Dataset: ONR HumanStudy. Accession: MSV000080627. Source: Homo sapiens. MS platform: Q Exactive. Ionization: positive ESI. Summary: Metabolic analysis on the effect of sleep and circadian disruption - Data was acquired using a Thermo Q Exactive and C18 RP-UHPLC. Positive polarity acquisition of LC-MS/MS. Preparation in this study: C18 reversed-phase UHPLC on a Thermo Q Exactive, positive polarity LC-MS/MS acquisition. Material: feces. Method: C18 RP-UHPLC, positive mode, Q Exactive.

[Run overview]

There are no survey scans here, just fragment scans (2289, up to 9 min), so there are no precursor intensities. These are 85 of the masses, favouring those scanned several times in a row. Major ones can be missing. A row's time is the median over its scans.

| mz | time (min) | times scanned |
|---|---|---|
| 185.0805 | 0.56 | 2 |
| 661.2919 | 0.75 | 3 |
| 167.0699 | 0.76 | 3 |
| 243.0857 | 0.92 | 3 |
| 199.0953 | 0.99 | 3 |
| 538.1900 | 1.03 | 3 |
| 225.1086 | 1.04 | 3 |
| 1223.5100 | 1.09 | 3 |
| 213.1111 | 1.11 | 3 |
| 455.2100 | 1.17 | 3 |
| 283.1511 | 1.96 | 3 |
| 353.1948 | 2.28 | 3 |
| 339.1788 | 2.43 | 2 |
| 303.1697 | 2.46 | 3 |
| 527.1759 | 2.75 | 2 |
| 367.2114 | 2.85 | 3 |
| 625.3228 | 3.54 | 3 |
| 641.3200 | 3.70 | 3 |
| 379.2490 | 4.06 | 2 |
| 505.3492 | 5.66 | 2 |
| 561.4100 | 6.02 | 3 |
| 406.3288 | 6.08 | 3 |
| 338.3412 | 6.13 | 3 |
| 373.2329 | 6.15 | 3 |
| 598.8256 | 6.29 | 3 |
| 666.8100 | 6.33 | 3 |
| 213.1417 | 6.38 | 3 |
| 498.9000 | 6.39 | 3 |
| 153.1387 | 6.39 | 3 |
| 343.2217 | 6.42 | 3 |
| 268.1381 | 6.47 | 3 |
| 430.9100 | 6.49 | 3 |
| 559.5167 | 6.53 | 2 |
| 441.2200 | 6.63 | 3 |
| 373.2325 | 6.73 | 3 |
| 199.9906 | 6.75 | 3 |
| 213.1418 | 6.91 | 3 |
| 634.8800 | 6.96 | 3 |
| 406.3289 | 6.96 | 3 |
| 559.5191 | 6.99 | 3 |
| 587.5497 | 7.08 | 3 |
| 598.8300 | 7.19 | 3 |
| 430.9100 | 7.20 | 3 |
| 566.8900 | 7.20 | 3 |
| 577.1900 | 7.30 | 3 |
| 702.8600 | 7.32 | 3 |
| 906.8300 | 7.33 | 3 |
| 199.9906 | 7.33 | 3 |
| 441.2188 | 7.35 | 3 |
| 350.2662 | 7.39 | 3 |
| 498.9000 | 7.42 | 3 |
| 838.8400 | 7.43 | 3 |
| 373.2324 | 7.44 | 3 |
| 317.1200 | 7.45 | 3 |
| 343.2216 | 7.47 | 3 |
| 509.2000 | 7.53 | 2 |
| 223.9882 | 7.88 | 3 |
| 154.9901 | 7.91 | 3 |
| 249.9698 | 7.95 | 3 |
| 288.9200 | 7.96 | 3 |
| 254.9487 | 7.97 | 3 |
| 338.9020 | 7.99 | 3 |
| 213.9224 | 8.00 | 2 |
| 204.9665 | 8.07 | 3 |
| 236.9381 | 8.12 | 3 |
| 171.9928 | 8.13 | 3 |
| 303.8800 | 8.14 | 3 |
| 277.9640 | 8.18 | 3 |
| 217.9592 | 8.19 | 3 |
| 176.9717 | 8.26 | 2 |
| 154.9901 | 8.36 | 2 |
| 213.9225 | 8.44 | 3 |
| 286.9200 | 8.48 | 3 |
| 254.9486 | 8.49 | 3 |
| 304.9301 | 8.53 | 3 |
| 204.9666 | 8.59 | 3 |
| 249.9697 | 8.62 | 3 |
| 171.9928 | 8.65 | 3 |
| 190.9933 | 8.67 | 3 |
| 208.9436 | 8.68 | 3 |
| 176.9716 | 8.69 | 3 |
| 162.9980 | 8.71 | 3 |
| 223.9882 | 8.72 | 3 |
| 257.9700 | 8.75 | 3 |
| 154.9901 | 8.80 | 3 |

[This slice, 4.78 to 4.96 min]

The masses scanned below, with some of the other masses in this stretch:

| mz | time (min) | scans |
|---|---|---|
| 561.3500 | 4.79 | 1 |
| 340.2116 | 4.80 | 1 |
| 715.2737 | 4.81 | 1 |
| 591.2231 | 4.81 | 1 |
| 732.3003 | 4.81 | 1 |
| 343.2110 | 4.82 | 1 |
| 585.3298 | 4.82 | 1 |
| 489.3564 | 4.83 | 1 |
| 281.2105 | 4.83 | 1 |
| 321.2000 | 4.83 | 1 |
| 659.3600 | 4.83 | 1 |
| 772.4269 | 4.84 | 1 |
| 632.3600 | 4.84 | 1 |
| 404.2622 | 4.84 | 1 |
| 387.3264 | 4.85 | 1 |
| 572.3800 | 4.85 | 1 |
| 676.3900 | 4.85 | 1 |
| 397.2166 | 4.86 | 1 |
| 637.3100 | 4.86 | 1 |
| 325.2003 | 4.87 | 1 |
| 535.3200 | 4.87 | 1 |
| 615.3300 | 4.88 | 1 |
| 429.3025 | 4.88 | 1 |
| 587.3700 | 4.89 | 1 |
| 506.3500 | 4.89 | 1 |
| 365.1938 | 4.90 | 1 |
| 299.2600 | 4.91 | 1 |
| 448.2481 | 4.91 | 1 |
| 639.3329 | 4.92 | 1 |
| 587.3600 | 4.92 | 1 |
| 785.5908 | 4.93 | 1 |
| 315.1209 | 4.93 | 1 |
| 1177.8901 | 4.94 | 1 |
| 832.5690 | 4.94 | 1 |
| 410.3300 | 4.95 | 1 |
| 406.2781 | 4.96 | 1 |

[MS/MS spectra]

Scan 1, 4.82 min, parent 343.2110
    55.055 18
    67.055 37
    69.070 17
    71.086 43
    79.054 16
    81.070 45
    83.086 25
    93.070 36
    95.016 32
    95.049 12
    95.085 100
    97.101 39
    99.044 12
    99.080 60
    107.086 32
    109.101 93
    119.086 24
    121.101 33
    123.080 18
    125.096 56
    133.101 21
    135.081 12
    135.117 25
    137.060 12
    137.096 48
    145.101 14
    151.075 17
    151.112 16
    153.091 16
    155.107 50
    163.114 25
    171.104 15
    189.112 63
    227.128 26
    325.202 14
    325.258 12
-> Ion formula C18H31O6+; adduct and structure open. Estimated probability 0.96.
Peak assignments: 325.202 C18H29O5+ loss of H2O | 227.128 C12H19O4+ loss of C6H12O2 | 189.112 C9H17O4+ loss of C9H14O2 | 155.107 C9H15O2+ loss of C9H16O4 | 153.091 C9H13O2+ loss of C9H18O4 | 151.112 C10H15O+ loss of C8H16O5 | 151.075 C9H11O2+ loss of C9H20O4 | 145.101 C11H13+ | 137.096 C9H13O+ | 137.060 C8H9O2+ | 135.117 C10H15+ | 135.081 C9H11O+ | 133.101 C10H13+ | 121.101 C9H13+ | 119.086 C9H11+ | 109.101 C8H13+ | 107.086 C8H11+ | 99.080 C6H11O+ | 99.044 C5H7O2+ | 97.101 C7H13+ | 95.085 C7H11+ | 95.049 C6H7O+ | 93.070 C7H9+ | 83.086 C6H11+ | 81.070 C6H9+ | 79.054 C6H7+ | 71.086 C5H11+ | 69.070 C5H9+ | 67.055 C5H7+ | 55.055 C4H7+

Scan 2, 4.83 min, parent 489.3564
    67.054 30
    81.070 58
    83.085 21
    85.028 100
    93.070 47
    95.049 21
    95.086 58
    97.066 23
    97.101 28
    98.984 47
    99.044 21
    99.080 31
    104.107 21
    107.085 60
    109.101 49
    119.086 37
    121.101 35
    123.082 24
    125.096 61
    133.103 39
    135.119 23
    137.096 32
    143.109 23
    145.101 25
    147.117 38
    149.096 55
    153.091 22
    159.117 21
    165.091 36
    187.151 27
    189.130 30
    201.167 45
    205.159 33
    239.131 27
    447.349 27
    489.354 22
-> Ion formula C30H49O5+; adduct and structure open. Estimated probability 0.97.
Peak assignments: 489.354 precursor | 447.349 C28H47O4+ loss of C2H2O | 205.159 C14H21O+ | 165.091 C10H13O2+ | 159.117 C12H15+ | 153.091 C9H13O2+ | 149.096 C10H13O+ | 147.117 C11H15+ | 145.101 C11H13+ | 137.096 C9H13O+ | 121.101 C9H13+ | 119.086 C9H11+ | 109.101 C8H13+ | 107.085 C8H11+ | 99.080 C6H11O+ | 99.044 C5H7O2+ | 97.101 C7H13+ | 95.086 C7H11+ | 95.049 C6H7O+ | 93.070 C7H9+ | 85.028 C4H5O2+ | 83.085 C6H11+ | 81.070 C6H9+ | 67.054 C5H7+

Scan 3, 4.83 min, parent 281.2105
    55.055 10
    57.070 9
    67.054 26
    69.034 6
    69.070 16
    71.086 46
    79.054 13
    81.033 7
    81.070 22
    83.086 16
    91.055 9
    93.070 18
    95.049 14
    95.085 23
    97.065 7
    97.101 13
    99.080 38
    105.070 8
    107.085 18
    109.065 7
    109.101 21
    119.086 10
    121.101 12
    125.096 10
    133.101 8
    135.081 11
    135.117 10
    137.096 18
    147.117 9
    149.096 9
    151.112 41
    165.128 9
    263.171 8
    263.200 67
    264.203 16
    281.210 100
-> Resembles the [M+H-H2O]+ spectrum of FA 18:3;O2 (m/z 293.2111); the precursor differs by -C. Ion formula C17H29O3+. The link is tentative.
Peak assignments: 281.210 precursor | 263.200 C17H27O2+ loss of H2O | 165.128 C11H17O+ loss of C6H12O2 | 151.112 C10H15O+ loss of C7H14O2 | 149.096 C10H13O+ loss of C7H16O2 | 147.117 C11H15+ loss of C6H14O3 | 137.096 C9H13O+ loss of C8H16O2 | 135.117 C10H15+ loss of C7H14O3 | 135.081 C9H11O+ loss of C8H18O2 | 133.101 C10H13+ loss of C7H16O3 | 121.101 C9H13+ loss of C8H16O3 | 119.086 C9H11+ loss of C8H18O3 | 109.101 C8H13+ loss of C9H16O3 | 109.065 C7H9O+ loss of C10H20O2 | 107.085 C8H11+ loss of C9H18O3 | 105.070 C8H9+ loss of C9H20O3 | 99.080 C6H11O+ loss of C11H18O2 | 97.101 C7H13+ loss of C10H16O3 | 97.065 C6H9O+ loss of C11H20O2 | 95.085 C7H11+ loss of C10H18O3 | 95.049 C6H7O+ loss of C11H22O2 | 93.070 C7H9+ loss of C10H20O3 | 91.055 C7H7+ loss of C10H22O3 | 83.086 C6H11+ loss of C11H18O3 | 81.070 C6H9+ | 81.033 C5H5O+ | 79.054 C6H7+ | 71.086 C5H11+ | 69.070 C5H9+ | 69.034 C4H5O+ | 67.054 C5H7+ | 57.070 C4H9+ | 55.055 C4H7+

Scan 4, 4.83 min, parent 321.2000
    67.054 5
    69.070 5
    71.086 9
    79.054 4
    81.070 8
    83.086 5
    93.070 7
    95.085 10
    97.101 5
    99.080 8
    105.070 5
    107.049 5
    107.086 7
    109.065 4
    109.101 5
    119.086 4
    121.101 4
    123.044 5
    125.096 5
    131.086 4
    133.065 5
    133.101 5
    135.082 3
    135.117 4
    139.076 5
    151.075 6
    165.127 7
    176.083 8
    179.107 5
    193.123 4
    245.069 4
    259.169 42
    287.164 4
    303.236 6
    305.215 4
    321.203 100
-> By mass alone: 135.117 C10H15+, 133.101 C10H13+, 131.086 C10H11+, 121.101 C9H13+, 119.086 C9H11+, 109.101 C8H13+, 107.086 C8H11+, 105.070 C8H9+, 97.101 C7H13+, 95.085 C7H11+, 93.070 C7H9+, 83.086 C6H11+, 81.070 C6H9+, 79.054 C6H7+, 71.086 C5H11+, 69.070 C5H9+, 67.054 C5H7+.

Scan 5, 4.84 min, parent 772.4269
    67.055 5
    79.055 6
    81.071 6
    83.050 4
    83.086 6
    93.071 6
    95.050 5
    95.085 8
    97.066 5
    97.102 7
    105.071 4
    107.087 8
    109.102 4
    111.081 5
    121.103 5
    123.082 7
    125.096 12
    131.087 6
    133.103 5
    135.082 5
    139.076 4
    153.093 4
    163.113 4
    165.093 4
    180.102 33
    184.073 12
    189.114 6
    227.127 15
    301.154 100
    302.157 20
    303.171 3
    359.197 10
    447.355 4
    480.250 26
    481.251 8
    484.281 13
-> By mass alone: 107.087 C8H11+, 97.102 C7H13+, 97.066 C6H9O+, 95.085 C7H11+, 95.050 C6H7O+, 93.071 C7H9+, 83.086 C6H11+, 81.071 C6H9+, 79.055 C6H7+, 67.055 C5H7+.

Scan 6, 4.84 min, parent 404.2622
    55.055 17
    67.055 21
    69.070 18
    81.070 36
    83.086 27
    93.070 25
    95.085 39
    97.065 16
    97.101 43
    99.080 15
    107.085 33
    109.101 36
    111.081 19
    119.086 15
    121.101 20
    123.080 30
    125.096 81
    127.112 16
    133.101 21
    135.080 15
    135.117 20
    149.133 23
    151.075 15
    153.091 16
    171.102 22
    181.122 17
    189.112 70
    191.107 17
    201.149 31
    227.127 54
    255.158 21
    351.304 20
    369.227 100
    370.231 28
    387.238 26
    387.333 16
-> Ion C20H38NO7+, likely [M+NH4]+ of C20H34O7; structure open. Estimated probability 0.93.
Peak assignments: 387.238 C20H35O7+ loss of NH3 | 369.227 C20H33O6+ loss of H2O + NH3 | 255.158 C14H23O4+ loss of C6H15NO3 | 227.127 C12H19O4+ loss of C8H19NO3 | 201.149 C11H21O3+ | 191.107 C12H15O2+ | 189.112 C9H17O4+ | 181.122 C11H17O2+ | 171.102 C9H15O3+ | 153.091 C9H13O2+ | 151.075 C9H11O2+ | 149.133 C11H17+ | 135.117 C10H15+ | 135.080 C9H11O+ | 133.101 C10H13+ | 127.112 C8H15O+ | 121.101 C9H13+ | 119.086 C9H11+ | 111.081 C7H11O+ | 109.101 C8H13+ | 107.085 C8H11+ | 99.080 C6H11O+ | 97.101 C7H13+ | 97.065 C6H9O+ | 95.085 C7H11+ | 93.070 C7H9+ | 83.086 C6H11+ | 81.070 C6H9+ | 69.070 C5H9+ | 67.055 C5H7+ | 55.055 C4H7+

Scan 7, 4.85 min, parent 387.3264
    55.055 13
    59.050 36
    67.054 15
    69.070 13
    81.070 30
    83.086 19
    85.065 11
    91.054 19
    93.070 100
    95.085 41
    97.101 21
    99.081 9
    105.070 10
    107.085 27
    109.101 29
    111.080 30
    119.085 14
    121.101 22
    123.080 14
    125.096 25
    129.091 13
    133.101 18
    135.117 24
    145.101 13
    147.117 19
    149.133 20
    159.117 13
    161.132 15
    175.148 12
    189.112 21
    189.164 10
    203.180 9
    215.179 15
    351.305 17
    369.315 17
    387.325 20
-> Ion formula C26H43O2+; adduct and structure open. Estimated probability 0.99.
Peak assignments: 387.325 precursor | 369.315 C26H41O+ loss of H2O | 351.305 C26H39+ loss of 2 H2O | 215.179 C16H23+ loss of C10H20O2 | 203.180 C15H23+ loss of C11H20O2 | 189.164 C14H21+ loss of C12H22O2 | 175.148 C13H19+ | 161.132 C12H17+ | 159.117 C12H15+ | 149.133 C11H17+ | 147.117 C11H15+ | 145.101 C11H13+ | 135.117 C10H15+ | 133.101 C10H13+ | 129.091 C7H13O2+ | 121.101 C9H13+ | 119.085 C9H11+ | 111.080 C7H11O+ | 109.101 C8H13+ | 107.085 C8H11+ | 105.070 C8H9+ | 99.081 C6H11O+ | 97.101 C7H13+ | 95.085 C7H11+ | 93.070 C7H9+ | 91.054 C7H7+ | 85.065 C5H9O+ | 83.086 C6H11+ | 81.070 C6H9+ | 69.070 C5H9+ | 67.054 C5H7+ | 59.050 C3H7O+ | 55.055 C4H7+

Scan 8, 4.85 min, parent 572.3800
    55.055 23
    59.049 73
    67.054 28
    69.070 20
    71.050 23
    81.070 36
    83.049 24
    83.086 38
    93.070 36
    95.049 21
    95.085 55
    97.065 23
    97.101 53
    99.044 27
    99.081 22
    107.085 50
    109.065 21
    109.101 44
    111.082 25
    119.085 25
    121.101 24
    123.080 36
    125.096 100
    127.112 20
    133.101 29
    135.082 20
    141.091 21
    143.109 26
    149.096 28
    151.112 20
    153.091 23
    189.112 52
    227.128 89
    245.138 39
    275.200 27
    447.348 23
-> By mass alone: 151.112 C10H15O+, 133.101 C10H13+, 121.101 C9H13+, 119.085 C9H11+, 109.101 C8H13+, 107.085 C8H11+, 97.101 C7H13+, 95.085 C7H11+, 93.070 C7H9+, 83.086 C6H11+, 81.070 C6H9+, 71.050 C4H7O+, 69.070 C5H9+, 67.054 C5H7+, 59.049 C3H7O+, 55.055 C4H7+. Candidate ion formulas, none certain: C30H54NO9+ 0.29.

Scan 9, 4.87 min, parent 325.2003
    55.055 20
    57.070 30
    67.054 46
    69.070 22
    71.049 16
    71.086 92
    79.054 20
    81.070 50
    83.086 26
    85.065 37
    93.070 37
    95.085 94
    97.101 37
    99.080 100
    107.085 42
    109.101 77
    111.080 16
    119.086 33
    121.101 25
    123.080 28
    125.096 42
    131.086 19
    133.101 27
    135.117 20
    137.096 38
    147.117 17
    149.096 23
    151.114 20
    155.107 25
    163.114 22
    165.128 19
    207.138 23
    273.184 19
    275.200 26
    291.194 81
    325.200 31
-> Ion formula probably C18H29O5+. Estimated probability 0.85.
Peak assignments: 325.200 precursor | 207.138 C13H19O2+ loss of C5H10O3 | 165.128 C11H17O+ loss of C7H12O4 | 155.107 C9H15O2+ loss of C9H14O3 | 149.096 C10H13O+ loss of C8H16O4 | 147.117 C11H15+ loss of C7H14O5 | 137.096 C9H13O+ loss of C9H16O4 | 135.117 C10H15+ loss of C8H14O5 | 133.101 C10H13+ loss of C8H16O5 | 131.086 C10H11+ loss of C8H18O5 | 121.101 C9H13+ | 119.086 C9H11+ | 111.080 C7H11O+ | 109.101 C8H13+ | 107.085 C8H11+ | 99.080 C6H11O+ | 97.101 C7H13+ | 95.085 C7H11+ | 93.070 C7H9+ | 85.065 C5H9O+ | 83.086 C6H11+ | 81.070 C6H9+ | 79.054 C6H7+ | 71.086 C5H11+ | 71.049 C4H7O+ | 69.070 C5H9+ | 67.054 C5H7+ | 57.070 C4H9+ | 55.055 C4H7+

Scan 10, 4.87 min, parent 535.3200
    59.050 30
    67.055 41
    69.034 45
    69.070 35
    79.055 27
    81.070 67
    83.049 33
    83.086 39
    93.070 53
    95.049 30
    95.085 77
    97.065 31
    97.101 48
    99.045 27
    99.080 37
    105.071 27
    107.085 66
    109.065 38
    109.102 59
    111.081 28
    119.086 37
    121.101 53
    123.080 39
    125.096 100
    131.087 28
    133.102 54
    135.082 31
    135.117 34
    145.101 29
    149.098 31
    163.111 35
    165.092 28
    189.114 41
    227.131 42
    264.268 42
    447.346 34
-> By mass alone: 145.101 C11H13+, 135.117 C10H15+, 133.102 C10H13+, 121.101 C9H13+, 119.086 C9H11+, 111.081 C7H11O+, 107.085 C8H11+, 97.101 C7H13+, 95.085 C7H11+, 93.070 C7H9+, 83.086 C6H11+, 81.070 C6H9+, 79.055 C6H7+, 69.070 C5H9+, 69.034 C4H5O+, 67.055 C5H7+, 59.050 C3H7O+. Candidate ion formulas, none certain: C29H47N2O5S+ 0.17.

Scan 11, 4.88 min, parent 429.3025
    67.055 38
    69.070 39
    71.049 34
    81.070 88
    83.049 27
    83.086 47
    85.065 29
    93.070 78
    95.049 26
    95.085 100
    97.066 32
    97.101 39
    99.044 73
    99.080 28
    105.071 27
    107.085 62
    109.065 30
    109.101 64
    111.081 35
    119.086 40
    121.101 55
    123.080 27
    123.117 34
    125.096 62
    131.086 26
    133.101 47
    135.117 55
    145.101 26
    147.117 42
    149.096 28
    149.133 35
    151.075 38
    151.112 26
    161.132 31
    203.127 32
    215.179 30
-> Ion formula C27H41O4+; adduct and structure open. Estimated probability 1.00.
Peak assignments: 215.179 C16H23+ | 203.127 C10H19O4+ | 161.132 C12H17+ | 151.112 C10H15O+ | 151.075 C9H11O2+ | 149.133 C11H17+ | 149.096 C10H13O+ | 147.117 C11H15+ | 145.101 C11H13+ | 135.117 C10H15+ | 133.101 C10H13+ | 131.086 C10H11+ | 123.117 C9H15+ | 121.101 C9H13+ | 119.086 C9H11+ | 111.081 C7H11O+ | 109.101 C8H13+ | 109.065 C7H9O+ | 107.085 C8H11+ | 99.080 C6H11O+ | 99.044 C5H7O2+ | 97.101 C7H13+ | 97.066 C6H9O+ | 95.085 C7H11+ | 95.049 C6H7O+ | 93.070 C7H9+ | 85.065 C5H9O+ | 83.086 C6H11+ | 83.049 C5H7O+ | 81.070 C6H9+ | 71.049 C4H7O+ | 69.070 C5H9+ | 67.055 C5H7+

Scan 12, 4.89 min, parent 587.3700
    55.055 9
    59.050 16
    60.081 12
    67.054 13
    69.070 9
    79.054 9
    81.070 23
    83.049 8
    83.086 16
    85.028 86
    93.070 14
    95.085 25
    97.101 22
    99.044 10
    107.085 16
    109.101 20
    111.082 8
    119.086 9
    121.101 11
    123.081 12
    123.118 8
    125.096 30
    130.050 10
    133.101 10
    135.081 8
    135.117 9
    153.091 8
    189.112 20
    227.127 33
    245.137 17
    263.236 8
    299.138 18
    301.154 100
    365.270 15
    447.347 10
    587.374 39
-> By mass alone: 135.117 C10H15+, 135.081 C9H11O+, 133.101 C10H13+, 130.050 C5H8NO3+, 121.101 C9H13+, 119.086 C9H11+, 109.101 C8H13+, 107.085 C8H11+, 97.101 C7H13+, 95.085 C7H11+, 93.070 C7H9+, 85.028 C4H5O2+, 83.086 C6H11+, 81.070 C6H9+, 79.054 C6H7+, 69.070 C5H9+, 67.054 C5H7+, 60.081 C3H10N+, 59.050 C3H7O+, 55.055 C4H7+. Candidate ion formulas, none certain: C33H51N2O7+ 0.08.

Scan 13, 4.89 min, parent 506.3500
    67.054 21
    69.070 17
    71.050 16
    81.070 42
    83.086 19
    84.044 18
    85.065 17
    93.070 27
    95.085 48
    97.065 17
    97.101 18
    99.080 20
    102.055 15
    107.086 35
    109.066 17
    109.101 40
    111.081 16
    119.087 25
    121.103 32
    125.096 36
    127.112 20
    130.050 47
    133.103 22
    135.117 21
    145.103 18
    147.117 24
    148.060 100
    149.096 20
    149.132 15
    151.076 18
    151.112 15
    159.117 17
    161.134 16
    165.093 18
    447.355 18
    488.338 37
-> Ion C29H48NO6+, likely [M+H]+ of C29H47NO6; structure open. Estimated probability 0.87.
Peak assignments: 488.338 C29H46NO5+ loss of H2O | 159.117 C12H15+ | 151.112 C10H15O+ | 151.076 C9H11O2+ | 149.132 C11H17+ | 149.096 C10H13O+ | 148.060 C5H10NO4+ | 147.117 C11H15+ | 135.117 C10H15+ | 130.050 C5H8NO3+ | 127.112 C8H15O+ | 111.081 C7H11O+ | 109.101 C8H13+ | 107.086 C8H11+ | 102.055 C4H8NO2+ | 99.080 C6H11O+ | 97.101 C7H13+ | 97.065 C6H9O+ | 95.085 C7H11+ | 93.070 C7H9+ | 85.065 C5H9O+ | 84.044 C4H6NO+ | 83.086 C6H11+ | 81.070 C6H9+ | 71.050 C4H7O+ | 69.070 C5H9+ | 67.054 C5H7+
Candidates for C29H47NO6 [M+H]+, with the chance of each: 31% glutamylolithocholic acid, CC(CCC(=O)NC(CCC(=O)O)C(=O)O)C1CCC2C3CCC4CC(O)CCC4(C)C3CCC12C | 69% not listed

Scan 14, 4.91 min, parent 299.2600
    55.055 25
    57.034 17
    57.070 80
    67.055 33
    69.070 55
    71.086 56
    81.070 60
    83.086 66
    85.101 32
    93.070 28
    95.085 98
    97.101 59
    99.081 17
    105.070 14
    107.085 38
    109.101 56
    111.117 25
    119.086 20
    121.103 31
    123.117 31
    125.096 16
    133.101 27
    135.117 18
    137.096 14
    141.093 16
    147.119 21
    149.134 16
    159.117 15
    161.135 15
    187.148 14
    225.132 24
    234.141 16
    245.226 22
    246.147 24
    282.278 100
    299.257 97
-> Ion C18H35O3+, likely [M+H]+ of C18H34O3; structure open. Estimated probability 0.80.
Peak assignments: 299.257 precursor | 245.226 C18H29+ loss of 3 H2O | 159.117 C12H15+ | 137.096 C9H13O+ | 135.117 C10H15+ | 133.101 C10H13+ | 123.117 C9H15+ loss of C9H20O3 | 119.086 C9H11+ | 111.117 C8H15+ loss of C10H20O3 | 109.101 C8H13+ loss of C10H22O3 | 107.085 C8H11+ | 105.070 C8H9+ | 97.101 C7H13+ | 95.085 C7H11+ | 93.070 C7H9+ | 85.101 C6H13+ | 83.086 C6H11+ | 81.070 C6H9+ | 71.086 C5H11+ | 69.070 C5H9+ | 67.055 C5H7+ | 57.070 C4H9+ | 57.034 C3H5O+ | 55.055 C4H7+
Candidates for C18H34O3 [M+H]+, with the chance of each: 46% 9-Oxooctadecanoic acid, CCCCCCCCCC(=O)CCCCCCCC(=O)O | 5% 10-Oxooctadecanoic acid, CCCCCCCCC(=O)CCCCCCCCC(=O)O | 4% FA 18:1+1O, CCCCCCCCC1OC1CCCCCCCC(=O)O | 45% not listed

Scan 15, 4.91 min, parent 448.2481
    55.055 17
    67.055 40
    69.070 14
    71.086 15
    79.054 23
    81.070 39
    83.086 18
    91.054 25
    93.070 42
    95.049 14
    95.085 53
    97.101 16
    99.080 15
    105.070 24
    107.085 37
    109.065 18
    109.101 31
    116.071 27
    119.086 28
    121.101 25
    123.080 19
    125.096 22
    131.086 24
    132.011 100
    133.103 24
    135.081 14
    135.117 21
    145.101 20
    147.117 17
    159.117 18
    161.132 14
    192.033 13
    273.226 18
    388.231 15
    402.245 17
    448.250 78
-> By mass alone: 161.132 C12H17+, 159.117 C12H15+, 147.117 C11H15+, 145.101 C11H13+, 135.117 C10H15+, 135.081 C9H11O+, 131.086 C10H11+, 121.101 C9H13+, 119.086 C9H11+, 116.071 C5H10NO2+, 109.101 C8H13+, 107.085 C8H11+, 105.070 C8H9+, 97.101 C7H13+, 95.085 C7H11+, 93.070 C7H9+, 91.054 C7H7+, 83.086 C6H11+, 81.070 C6H9+, 79.054 C6H7+, 71.086 C5H11+, 69.070 C5H9+, 67.055 C5H7+, 55.055 C4H7+. Candidate ion formulas, none certain: C20H38N3O6S+ 0.18.

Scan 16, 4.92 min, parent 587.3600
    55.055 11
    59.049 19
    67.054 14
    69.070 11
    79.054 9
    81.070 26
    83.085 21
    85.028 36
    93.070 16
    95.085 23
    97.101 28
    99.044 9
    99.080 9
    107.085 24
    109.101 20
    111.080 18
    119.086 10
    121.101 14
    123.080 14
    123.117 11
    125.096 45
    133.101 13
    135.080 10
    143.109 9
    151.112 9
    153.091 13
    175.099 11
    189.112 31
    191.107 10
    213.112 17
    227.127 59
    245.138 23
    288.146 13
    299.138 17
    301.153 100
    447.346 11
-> By mass alone: 133.101 C10H13+, 123.117 C9H15+, 121.101 C9H13+, 119.086 C9H11+, 109.101 C8H13+, 107.085 C8H11+, 97.101 C7H13+, 95.085 C7H11+, 93.070 C7H9+, 85.028 C4H5O2+, 83.085 C6H11+, 81.070 C6H9+, 79.054 C6H7+, 69.070 C5H9+, 67.054 C5H7+, 59.049 C3H7O+, 55.055 C4H7+.

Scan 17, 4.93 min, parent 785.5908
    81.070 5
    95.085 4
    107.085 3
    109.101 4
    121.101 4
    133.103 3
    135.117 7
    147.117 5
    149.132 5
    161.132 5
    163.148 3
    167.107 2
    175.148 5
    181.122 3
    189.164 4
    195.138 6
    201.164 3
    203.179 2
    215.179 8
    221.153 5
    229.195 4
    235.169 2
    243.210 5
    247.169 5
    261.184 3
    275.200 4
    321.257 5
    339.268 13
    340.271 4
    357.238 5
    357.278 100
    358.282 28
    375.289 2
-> Ion formula C48H81O8+; adduct and structure open. Estimated probability 1.00.
Peak assignments: 357.278 C24H37O2+ | 339.268 C24H35O+ | 321.257 C24H33+ | 247.169 C16H23O2+ | 243.210 C18H27+ | 221.153 C14H21O2+ | 215.179 C16H23+ | 195.138 C12H19O2+ | 189.164 C14H21+ | 175.148 C13H19+ | 161.132 C12H17+ | 149.132 C11H17+ | 147.117 C11H15+ | 135.117 C10H15+ | 121.101 C9H13+ | 95.085 C7H11+ | 81.070 C6H9+

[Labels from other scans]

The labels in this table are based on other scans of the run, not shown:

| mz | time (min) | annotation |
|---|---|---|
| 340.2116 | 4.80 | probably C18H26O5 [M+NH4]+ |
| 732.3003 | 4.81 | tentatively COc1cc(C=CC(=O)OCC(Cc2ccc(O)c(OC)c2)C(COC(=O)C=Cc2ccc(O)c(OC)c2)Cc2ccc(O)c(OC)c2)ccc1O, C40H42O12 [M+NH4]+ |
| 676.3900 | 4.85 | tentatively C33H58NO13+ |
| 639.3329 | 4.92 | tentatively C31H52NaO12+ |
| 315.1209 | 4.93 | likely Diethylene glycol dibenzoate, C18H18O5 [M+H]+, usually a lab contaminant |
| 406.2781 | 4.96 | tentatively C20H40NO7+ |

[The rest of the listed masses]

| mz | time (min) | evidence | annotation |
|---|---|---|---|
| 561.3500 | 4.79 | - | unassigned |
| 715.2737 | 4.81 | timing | probably [M+H]+ of the molecule that gives 732.3003 (C40H42O12) |
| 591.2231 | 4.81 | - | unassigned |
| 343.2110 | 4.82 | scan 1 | C18H31O6+ |
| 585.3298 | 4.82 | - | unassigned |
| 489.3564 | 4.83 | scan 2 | C30H49O5+ |
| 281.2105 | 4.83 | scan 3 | C17H29O3+ |
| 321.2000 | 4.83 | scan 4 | unassigned |
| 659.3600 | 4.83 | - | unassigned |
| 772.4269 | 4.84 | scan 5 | unassigned |
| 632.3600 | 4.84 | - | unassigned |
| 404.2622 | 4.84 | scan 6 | probably C20H34O7 [M+NH4]+ |
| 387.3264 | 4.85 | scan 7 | C26H43O2+ |
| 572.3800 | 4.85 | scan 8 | unassigned |
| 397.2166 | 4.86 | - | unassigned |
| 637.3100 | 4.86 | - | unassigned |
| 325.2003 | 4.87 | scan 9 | tentatively C18H29O5+ |
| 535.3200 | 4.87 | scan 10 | unassigned |
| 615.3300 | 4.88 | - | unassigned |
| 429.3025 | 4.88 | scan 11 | C27H41O4+ |
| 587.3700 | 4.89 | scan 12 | unassigned |
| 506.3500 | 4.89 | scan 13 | probably C29H47NO6 [M+H]+ |
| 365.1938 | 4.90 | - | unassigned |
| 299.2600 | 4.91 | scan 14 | probably C18H34O3 [M+H]+ |
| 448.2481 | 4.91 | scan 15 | unassigned |
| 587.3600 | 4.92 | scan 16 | unassigned |
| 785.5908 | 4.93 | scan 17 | C48H81O8+ |
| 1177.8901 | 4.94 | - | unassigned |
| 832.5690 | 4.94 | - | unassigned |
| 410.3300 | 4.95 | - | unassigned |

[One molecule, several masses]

- At 4.81 min, 2 masses probably come from one molecule, tentatively COc1cc(C=CC(=O)OCC(Cc2ccc(O)c(OC)c2)C(COC(=O)C=Cc2ccc(O)c(OC)c2)Cc2ccc(O)c(OC)c2)ccc1O (C40H42O12): 732.3003 [M+NH4]+ and 715.2737 [M+H]+.